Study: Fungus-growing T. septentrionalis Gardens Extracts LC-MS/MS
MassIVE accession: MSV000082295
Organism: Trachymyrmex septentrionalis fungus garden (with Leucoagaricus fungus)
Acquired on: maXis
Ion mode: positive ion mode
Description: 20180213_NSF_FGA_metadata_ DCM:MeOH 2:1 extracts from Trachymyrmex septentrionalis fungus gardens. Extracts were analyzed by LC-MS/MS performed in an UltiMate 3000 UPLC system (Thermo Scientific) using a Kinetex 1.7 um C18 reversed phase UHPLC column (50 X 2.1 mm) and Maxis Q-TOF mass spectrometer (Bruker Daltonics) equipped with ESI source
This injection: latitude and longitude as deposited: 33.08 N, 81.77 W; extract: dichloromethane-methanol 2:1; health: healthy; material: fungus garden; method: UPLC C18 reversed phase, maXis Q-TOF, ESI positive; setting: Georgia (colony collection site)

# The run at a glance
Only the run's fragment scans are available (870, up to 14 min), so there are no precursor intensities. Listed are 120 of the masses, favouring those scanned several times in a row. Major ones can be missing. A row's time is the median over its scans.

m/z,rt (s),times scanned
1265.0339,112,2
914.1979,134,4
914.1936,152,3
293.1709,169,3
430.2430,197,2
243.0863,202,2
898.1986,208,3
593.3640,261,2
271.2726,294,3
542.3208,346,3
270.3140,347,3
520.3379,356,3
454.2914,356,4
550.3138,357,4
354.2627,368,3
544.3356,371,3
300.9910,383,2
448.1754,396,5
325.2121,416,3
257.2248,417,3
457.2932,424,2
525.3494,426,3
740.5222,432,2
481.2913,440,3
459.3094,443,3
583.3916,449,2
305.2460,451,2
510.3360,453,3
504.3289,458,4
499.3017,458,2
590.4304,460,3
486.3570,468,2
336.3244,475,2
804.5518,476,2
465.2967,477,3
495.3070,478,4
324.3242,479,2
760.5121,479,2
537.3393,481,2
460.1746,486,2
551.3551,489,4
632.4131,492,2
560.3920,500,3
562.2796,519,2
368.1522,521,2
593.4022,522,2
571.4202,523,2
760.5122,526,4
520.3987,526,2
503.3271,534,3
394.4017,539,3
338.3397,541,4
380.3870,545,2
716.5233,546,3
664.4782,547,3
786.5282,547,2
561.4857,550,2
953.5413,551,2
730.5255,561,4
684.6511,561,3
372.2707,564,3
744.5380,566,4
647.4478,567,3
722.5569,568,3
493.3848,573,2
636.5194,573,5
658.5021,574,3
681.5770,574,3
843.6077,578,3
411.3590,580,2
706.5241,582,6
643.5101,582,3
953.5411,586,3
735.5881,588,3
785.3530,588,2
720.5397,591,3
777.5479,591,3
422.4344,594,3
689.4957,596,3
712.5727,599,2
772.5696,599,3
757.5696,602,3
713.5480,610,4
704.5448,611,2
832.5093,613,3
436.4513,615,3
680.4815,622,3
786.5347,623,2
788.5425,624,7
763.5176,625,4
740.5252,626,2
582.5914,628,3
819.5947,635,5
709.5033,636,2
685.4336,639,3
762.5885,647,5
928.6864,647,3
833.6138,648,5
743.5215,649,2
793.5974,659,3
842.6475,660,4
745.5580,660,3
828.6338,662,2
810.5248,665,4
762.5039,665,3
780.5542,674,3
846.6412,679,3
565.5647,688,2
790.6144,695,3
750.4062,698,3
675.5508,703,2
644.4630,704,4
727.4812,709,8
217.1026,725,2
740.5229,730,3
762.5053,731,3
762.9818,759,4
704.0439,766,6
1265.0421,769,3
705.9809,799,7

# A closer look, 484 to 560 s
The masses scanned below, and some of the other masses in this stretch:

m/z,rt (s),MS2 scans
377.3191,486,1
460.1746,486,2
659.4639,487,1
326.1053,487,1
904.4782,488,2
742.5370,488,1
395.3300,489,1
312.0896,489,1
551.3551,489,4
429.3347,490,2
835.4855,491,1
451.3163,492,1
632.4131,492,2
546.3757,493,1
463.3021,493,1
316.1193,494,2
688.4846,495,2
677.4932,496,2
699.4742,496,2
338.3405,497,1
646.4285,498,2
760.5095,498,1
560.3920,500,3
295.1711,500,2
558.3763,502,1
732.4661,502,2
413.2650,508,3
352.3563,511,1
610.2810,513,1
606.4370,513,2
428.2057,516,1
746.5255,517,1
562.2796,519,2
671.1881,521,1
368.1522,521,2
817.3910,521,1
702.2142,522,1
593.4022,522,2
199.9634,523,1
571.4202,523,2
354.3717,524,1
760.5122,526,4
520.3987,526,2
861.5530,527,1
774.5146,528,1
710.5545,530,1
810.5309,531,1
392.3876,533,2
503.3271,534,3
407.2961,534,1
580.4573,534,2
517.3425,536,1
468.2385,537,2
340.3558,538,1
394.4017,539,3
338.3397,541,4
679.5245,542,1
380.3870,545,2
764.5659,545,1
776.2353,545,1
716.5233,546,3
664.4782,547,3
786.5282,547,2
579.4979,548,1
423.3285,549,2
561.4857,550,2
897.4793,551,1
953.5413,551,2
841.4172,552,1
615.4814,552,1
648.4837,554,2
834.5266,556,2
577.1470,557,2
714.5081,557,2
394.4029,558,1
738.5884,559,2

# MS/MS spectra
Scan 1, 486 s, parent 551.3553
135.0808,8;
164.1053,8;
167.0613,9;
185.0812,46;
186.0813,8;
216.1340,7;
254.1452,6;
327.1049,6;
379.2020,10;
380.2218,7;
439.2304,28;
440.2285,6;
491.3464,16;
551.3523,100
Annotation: Ion formula probably C29H52NaO8+. A better scan would help confirm this.

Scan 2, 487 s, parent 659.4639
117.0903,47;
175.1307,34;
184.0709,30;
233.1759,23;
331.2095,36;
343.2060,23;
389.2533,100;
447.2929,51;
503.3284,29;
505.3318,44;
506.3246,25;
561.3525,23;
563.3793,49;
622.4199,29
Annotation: Unknown.

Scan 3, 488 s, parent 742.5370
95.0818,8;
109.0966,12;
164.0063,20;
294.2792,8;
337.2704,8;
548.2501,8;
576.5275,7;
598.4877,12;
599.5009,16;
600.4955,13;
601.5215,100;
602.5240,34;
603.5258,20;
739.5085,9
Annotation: [M+H]+ of PE 36:3, C41H76NO8P (rule-based lipid annotation).
Peak formulas, by exact mass:
  294.2792 = C19H36NO+
  599.5009 = C39H67O4+
  601.5215 = C39H69O4+

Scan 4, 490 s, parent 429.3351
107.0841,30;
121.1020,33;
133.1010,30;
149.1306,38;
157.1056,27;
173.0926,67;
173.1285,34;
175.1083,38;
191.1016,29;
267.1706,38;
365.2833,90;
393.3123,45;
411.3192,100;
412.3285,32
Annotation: Ion formula C28H45O3+; adduct and structure open. Much of the strong signal is not assigned to this ion.

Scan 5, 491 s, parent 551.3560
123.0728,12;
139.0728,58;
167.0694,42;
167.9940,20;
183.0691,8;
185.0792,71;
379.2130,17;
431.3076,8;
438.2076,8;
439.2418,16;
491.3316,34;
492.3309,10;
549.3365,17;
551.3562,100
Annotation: C29H52NaO8+; most likely C29H52O8 as [M+Na]+. No structure assigned. A better scan would help confirm this. Confidence 0.77.
Peak formulas, by exact mass:
  139.0728 = C6H12NaO2+
  167.0694 = C9H11O3+
  185.0792 = C7H14NaO4+
  491.3316 = C27H48NaO6+ loss of C2H4O2
  551.3562 = C29H52NaO8+ (precursor)

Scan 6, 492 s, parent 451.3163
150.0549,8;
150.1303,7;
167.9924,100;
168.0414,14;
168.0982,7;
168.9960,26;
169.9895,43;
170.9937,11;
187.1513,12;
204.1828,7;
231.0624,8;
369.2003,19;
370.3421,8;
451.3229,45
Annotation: Ion formula probably C28H44NaO3+. Another ion of the same compound would help confirm this. Much of the strong signal is not assigned to this ion.

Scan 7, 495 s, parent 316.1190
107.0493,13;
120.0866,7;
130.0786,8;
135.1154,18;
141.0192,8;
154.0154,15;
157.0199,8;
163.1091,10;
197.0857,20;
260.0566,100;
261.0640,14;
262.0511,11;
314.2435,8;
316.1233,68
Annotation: Ion formula C17H19ClN3O+; adduct and structure open. A better scan would help confirm this.

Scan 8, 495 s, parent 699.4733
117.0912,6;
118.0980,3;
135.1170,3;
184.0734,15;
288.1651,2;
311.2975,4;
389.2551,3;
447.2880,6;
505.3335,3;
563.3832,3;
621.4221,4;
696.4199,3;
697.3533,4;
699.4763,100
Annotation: Fragments with one fitting formula: 135.1170 C10H15+, 118.0980 C4H12N3O+.

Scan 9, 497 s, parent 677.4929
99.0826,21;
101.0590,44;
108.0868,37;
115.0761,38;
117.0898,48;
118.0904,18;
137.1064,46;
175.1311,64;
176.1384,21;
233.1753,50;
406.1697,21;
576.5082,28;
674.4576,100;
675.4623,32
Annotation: Fragments with one fitting formula: 115.0761 C6H11O2+.

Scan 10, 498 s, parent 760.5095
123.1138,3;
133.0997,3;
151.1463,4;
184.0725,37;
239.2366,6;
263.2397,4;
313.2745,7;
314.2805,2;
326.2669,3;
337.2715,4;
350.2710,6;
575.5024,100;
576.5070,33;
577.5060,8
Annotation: Lipid: PS 34:2 (C40H74NO10P, [M+H]+).
Peak formulas, by exact mass:
  239.2366 = C16H31O+
  313.2745 = C19H37O3+
  337.2715 = C21H37O3+
  350.2710 = C21H36NO3+
  575.5024 = C37H67O4+

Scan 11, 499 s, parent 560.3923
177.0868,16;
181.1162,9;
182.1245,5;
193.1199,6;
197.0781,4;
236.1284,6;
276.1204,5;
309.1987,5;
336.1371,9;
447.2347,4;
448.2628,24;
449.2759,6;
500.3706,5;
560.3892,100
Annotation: Ion formula probably C31H55NNaO6+. A better scan would help confirm this.

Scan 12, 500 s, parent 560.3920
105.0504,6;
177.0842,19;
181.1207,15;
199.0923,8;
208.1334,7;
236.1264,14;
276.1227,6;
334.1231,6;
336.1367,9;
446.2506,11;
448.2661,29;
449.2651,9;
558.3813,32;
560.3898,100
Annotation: Ion formula probably C31H55NNaO6+. A better scan would help confirm this.

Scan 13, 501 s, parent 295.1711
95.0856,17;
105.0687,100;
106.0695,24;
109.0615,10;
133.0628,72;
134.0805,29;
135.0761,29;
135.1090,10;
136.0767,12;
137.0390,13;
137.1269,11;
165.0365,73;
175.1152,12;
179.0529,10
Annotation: Fragments with one fitting formula: 134.0805 C5H12NO3+, 95.0856 C7H11+.

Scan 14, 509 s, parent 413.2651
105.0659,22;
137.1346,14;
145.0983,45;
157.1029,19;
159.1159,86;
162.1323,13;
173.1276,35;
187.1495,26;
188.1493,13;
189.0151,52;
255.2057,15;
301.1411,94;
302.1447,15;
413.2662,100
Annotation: Ion formula probably C24H38NaO4+. Confidence 0.69.
Peak formulas, by exact mass:
  159.1159 = C12H15+
  187.1495 = C14H19+
  189.0151 = C8H6NaO4+
  301.1411 = C16H22NaO4+
  413.2662 = C24H38NaO4+ (precursor)
Ranked candidates for C24H38O4 [M+Na]+:
  0.25 Diisooctyl phthalate, CC(C)CCCCCOC(=O)c1ccccc1C(=O)OCCCCCC(C)C
  0.04 Dioctyl Phthalate, CCCCCCCCOC(=O)c1ccccc1C(=O)OCCCCCCCC
  0.71 other

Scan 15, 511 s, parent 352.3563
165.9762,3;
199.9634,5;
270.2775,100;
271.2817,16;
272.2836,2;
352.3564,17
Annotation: C23H46NO+; most likely C23H45NO as [M+H]+. No structure assigned. Confidence 0.91.
Peak formulas, by exact mass:
  270.2775 = C17H36NO+ loss of C6H10
  352.3564 = C23H46NO+ (precursor)
Ranked candidates for C23H45NO [M+H]+:
  0.25 N-cyclohexylheptadecanamide, CCCCCCCCCCCCCCCCC(=O)NC1CCCCC1
  0.04 CCCCCCCCCCCCCCCC(=O)N(C)C1CCCCC1 (in silico)
  0.71 other

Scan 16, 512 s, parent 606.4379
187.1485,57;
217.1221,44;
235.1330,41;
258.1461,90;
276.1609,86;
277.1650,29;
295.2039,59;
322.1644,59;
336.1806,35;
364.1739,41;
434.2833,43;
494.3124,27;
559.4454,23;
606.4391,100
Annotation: Formula candidates: C35H60NO7+ 0.37.

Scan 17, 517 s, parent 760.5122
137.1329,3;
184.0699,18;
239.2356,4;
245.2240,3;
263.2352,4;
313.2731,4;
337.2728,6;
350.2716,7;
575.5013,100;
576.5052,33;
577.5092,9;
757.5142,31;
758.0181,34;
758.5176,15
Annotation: phosphatidylserine; PS 34:2; C40H74NO10P; [M+H]+.
Peak formulas, by exact mass:
  239.2356 = C16H31O+
  263.2352 = C18H31O+
  313.2731 = C19H37O3+
  337.2728 = C21H37O3+
  350.2716 = C21H36NO3+
  575.5013 = C37H67O4+

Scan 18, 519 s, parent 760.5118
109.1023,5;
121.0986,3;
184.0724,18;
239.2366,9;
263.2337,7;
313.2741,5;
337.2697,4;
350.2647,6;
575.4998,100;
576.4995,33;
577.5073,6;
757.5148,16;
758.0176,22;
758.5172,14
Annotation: phosphatidylserine; PS 34:2; C40H74NO10P; [M+H]+.
Peak formulas, by exact mass:
  109.1023 = C8H13+
  239.2366 = C16H31O+
  313.2741 = C19H37O3+
  576.4995 = C36H66NO4+

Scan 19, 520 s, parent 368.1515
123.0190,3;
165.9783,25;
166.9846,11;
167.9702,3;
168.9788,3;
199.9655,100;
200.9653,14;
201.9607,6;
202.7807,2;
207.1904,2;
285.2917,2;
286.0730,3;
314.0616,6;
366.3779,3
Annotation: Ion formula probably C19H30NS3+. Much of the strong signal is not assigned to this ion.

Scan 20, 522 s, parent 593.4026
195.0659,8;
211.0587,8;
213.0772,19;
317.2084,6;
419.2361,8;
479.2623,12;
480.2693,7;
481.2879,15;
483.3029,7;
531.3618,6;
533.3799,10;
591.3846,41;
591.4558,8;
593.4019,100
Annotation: Ion formula probably C32H58NaO8+. A better scan would help confirm this.

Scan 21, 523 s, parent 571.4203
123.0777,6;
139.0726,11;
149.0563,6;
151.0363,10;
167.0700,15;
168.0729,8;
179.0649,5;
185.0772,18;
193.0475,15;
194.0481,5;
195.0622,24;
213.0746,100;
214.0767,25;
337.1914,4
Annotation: Ion formula probably C32H59O8+. Another ion of the same compound would help confirm this. Confidence 0.64.
Peak formulas, by exact mass:
  167.0700 = C9H11O3+
  213.0746 = C10H13O5+

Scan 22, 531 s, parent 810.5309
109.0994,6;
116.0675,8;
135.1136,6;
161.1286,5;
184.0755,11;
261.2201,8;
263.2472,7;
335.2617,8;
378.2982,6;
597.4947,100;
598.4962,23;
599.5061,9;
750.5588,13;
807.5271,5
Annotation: Tentatively the lipid PS 38:5 (C44H76NO10P, [M+H]+). A better scan would help confirm this. Confidence 0.54.
Peak formulas, by exact mass:
  184.0755 = C12H10NO+
  261.2201 = C18H29O+
  599.5061 = C39H67O4+

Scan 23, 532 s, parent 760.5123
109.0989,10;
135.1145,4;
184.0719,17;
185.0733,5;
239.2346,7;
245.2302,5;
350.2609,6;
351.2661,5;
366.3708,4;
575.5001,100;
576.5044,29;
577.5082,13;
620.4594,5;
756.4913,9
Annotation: Lipid: PS 34:2 (C40H74NO10P, [M+H]+).
Peak formulas, by exact mass:
  366.3708 = C24H48NO+

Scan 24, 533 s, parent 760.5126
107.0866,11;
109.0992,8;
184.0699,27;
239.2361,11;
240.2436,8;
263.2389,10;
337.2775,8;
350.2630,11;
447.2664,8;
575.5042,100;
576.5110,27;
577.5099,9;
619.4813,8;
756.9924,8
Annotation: Fragments are those of a phosphatidylserine. Mass fits PS 34:2, C40H74NO10P, as [M+H]+.
Peak formulas, by exact mass:
  107.0866 = C8H11+
  239.2361 = C16H31O+
  263.2389 = C18H31O+
  575.5042 = C37H67O4+
  576.5110 = C33H71NO4P+

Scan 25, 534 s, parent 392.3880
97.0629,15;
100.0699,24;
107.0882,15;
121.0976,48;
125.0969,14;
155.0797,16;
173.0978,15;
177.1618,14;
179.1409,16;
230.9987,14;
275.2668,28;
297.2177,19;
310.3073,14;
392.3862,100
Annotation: Ion formula probably C26H50NO+. A better scan would help confirm this. Much of the strong signal is not assigned to this ion.

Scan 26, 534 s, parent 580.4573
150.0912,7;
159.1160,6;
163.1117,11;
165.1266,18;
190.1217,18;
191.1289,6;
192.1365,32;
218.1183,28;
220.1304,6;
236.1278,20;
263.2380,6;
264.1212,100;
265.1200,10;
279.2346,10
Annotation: Ion formula probably C34H62NO6+. Another ion of the same compound would help confirm this. Confidence 0.70.
Peak formulas, by exact mass:
  150.0912 = C9H12NO+
  159.1160 = C12H15+
  163.1117 = C11H15O+
  165.1266 = C11H17O+
  190.1217 = C12H16NO+
  191.1289 = C9H19O4+
  218.1183 = C13H16NO2+
  236.1278 = C13H18NO3+
  263.2380 = C18H31O+
  264.1212 = C14H18NO4+

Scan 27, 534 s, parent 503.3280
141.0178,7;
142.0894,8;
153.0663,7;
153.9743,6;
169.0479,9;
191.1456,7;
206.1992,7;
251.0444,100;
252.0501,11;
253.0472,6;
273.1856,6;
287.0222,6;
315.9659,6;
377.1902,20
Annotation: Ion formula probably C30H48O4P+. A better scan would help confirm this.

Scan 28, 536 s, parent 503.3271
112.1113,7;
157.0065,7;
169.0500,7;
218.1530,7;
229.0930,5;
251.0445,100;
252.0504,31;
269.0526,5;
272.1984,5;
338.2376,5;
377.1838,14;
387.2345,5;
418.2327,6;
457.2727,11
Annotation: Ion formula probably C30H48O4P+. A better scan would help confirm this.

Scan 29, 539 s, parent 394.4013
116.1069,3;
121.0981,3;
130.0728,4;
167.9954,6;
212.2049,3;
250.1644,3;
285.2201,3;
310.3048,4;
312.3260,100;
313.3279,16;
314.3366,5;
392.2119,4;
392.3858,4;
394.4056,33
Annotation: C26H52NO+; most likely C26H51NO as [M+H]+. No structure assigned. A better scan would help confirm this. Confidence 0.90.
Peak formulas, by exact mass:
  312.3260 = C20H42NO+ loss of C6H10
  394.4056 = C26H52NO+ (precursor)
Ranked candidates for C26H51NO [M+H]+:
  0.11 CCCCCCCCCCCCCCCCCCCC(=O)NC1CCCCC1 (in silico)
  0.89 other

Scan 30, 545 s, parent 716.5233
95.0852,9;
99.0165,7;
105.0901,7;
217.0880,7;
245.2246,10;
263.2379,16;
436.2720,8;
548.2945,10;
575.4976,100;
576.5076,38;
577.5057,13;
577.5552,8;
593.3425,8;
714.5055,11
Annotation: [M+H]+ of PE 34:2, C39H74NO8P (rule-based lipid annotation).
Peak formulas, by exact mass:
  95.0852 = C7H11+
  105.0901 = C5H13O2+
  263.2379 = C18H31O+
  576.5076 = C33H71NO4P+
  577.5552 = C38H73O3+

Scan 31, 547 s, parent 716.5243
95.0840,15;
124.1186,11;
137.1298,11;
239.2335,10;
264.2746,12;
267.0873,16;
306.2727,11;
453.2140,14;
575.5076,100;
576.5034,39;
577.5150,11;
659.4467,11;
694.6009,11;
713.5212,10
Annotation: Level 3: PE 34:2 | C39H74NO8P | [M+H]+.
Peak formulas, by exact mass:
  575.5076 = C37H67O4+

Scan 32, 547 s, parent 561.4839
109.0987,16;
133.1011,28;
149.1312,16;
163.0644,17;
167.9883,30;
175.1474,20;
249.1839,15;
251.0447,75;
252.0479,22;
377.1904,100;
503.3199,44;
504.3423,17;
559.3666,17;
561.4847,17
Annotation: Ion formula probably C36H65O4+. A better scan would help confirm this. Much of the strong signal is not assigned to this ion.

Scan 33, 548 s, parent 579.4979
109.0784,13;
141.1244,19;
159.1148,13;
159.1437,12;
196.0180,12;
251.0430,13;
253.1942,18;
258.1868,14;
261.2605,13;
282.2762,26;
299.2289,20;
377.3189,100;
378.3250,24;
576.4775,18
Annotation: Ion formula probably C36H67O5+. A better scan would help confirm this. Much of the strong signal is not assigned to this ion.

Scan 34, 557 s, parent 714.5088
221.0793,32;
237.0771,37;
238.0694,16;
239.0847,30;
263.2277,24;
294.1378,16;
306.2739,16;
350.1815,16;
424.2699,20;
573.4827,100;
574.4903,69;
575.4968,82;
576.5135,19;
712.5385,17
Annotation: Lipid: PE 34:3 (C39H72NO8P, [M+H]+).
Peak formulas, by exact mass:
  221.0793 = C12H13O4+
  237.0771 = C12H13O5+
  294.1378 = C16H23O3P+•

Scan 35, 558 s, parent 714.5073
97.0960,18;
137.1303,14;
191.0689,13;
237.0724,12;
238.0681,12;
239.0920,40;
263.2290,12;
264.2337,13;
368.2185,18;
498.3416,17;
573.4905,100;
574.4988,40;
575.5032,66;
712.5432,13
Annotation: Fragments are those of a phosphatidylethanolamine. Mass fits PE 34:3, C39H72NO8P, as [M+H]+.
Peak formulas, by exact mass:
  239.0920 = C12H15O5+
  264.2337 = C17H30NO+
  368.2185 = C16H35NO6P+
  573.4905 = C37H65O4+
  574.4988 = C33H69NO4P+
  575.5032 = C37H67O4+

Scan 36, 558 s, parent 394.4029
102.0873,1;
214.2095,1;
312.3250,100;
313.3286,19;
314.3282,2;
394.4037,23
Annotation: C26H52NO+; most likely C26H51NO as [M+H]+. No structure assigned. Confidence 0.94.
Peak formulas, by exact mass:
  312.3250 = C20H42NO+ loss of C6H10
  394.4037 = C26H52NO+ (precursor)
Ranked candidates for C26H51NO [M+H]+:
  0.17 CCCCCCCCCCCCCCCCCCCC(=O)NC1CCCCC1 (in silico)
  0.83 other

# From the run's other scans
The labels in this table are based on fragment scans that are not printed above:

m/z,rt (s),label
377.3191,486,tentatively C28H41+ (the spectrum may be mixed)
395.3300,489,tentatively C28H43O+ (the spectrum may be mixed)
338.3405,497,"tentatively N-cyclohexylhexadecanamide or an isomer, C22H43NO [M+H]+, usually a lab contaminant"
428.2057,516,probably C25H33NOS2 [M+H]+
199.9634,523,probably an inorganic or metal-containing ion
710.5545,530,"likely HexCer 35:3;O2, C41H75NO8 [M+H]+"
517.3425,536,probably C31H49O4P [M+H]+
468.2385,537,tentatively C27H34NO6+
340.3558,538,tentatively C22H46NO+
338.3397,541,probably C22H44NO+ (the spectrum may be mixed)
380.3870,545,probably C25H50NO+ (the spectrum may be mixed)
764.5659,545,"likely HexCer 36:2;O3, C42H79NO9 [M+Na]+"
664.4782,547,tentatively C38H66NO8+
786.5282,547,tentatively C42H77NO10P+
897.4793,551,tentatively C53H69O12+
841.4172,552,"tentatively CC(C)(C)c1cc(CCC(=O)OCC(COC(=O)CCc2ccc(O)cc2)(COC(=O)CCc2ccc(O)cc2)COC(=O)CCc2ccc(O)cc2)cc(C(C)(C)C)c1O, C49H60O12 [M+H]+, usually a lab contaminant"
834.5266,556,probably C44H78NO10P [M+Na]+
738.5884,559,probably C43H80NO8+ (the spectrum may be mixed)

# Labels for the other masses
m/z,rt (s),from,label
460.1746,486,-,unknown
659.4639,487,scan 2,unknown
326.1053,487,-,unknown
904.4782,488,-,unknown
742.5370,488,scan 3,"PE 36:3, C41H76NO8P [M+H]+"
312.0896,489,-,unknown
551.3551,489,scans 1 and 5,probably C29H52O8 [M+Na]+
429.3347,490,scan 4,probably C28H45O3+ (the spectrum may be mixed)
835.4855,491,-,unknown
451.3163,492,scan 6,tentatively C28H44NaO3+ (the spectrum may be mixed)
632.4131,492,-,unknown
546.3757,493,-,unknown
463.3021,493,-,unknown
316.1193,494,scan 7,probably C17H19ClN3O+
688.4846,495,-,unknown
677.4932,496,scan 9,unknown
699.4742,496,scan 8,unknown
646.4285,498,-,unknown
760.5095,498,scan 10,"PS 34:2, C40H74NO10P [M+H]+"
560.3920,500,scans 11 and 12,tentatively C31H55NNaO6+
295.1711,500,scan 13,unknown
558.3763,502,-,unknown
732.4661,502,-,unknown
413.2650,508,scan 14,tentatively C24H38NaO4+
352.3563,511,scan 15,probably C23H45NO [M+H]+
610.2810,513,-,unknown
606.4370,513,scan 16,unknown
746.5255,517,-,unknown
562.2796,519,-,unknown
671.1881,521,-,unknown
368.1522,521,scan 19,tentatively C19H30NS3+ (the spectrum may be mixed)
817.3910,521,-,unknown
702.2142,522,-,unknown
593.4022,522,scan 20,tentatively C32H58NaO8+
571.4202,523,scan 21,tentatively C32H59O8+
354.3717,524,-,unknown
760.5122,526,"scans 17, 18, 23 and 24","PS 34:2, C40H74NO10P [M+H]+"
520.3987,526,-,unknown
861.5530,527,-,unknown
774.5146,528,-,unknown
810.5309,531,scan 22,"tentatively PS 38:5, C44H76NO10P [M+H]+"
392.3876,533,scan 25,tentatively C26H50NO+ (the spectrum may be mixed)
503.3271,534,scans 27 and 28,tentatively C30H48O4P+
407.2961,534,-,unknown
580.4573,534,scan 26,tentatively C34H62NO6+
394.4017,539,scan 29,probably C26H51NO [M+H]+
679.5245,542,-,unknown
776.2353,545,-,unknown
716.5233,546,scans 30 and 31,"PE 34:2, C39H74NO8P [M+H]+"
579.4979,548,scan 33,tentatively C36H67O5+ (the spectrum may be mixed)
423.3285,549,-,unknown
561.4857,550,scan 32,tentatively C36H65O4+ (the spectrum may be mixed)
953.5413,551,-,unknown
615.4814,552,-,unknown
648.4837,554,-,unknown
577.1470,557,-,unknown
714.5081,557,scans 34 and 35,"PE 34:3, C39H72NO8P [M+H]+"
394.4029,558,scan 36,probably C26H51NO [M+H]+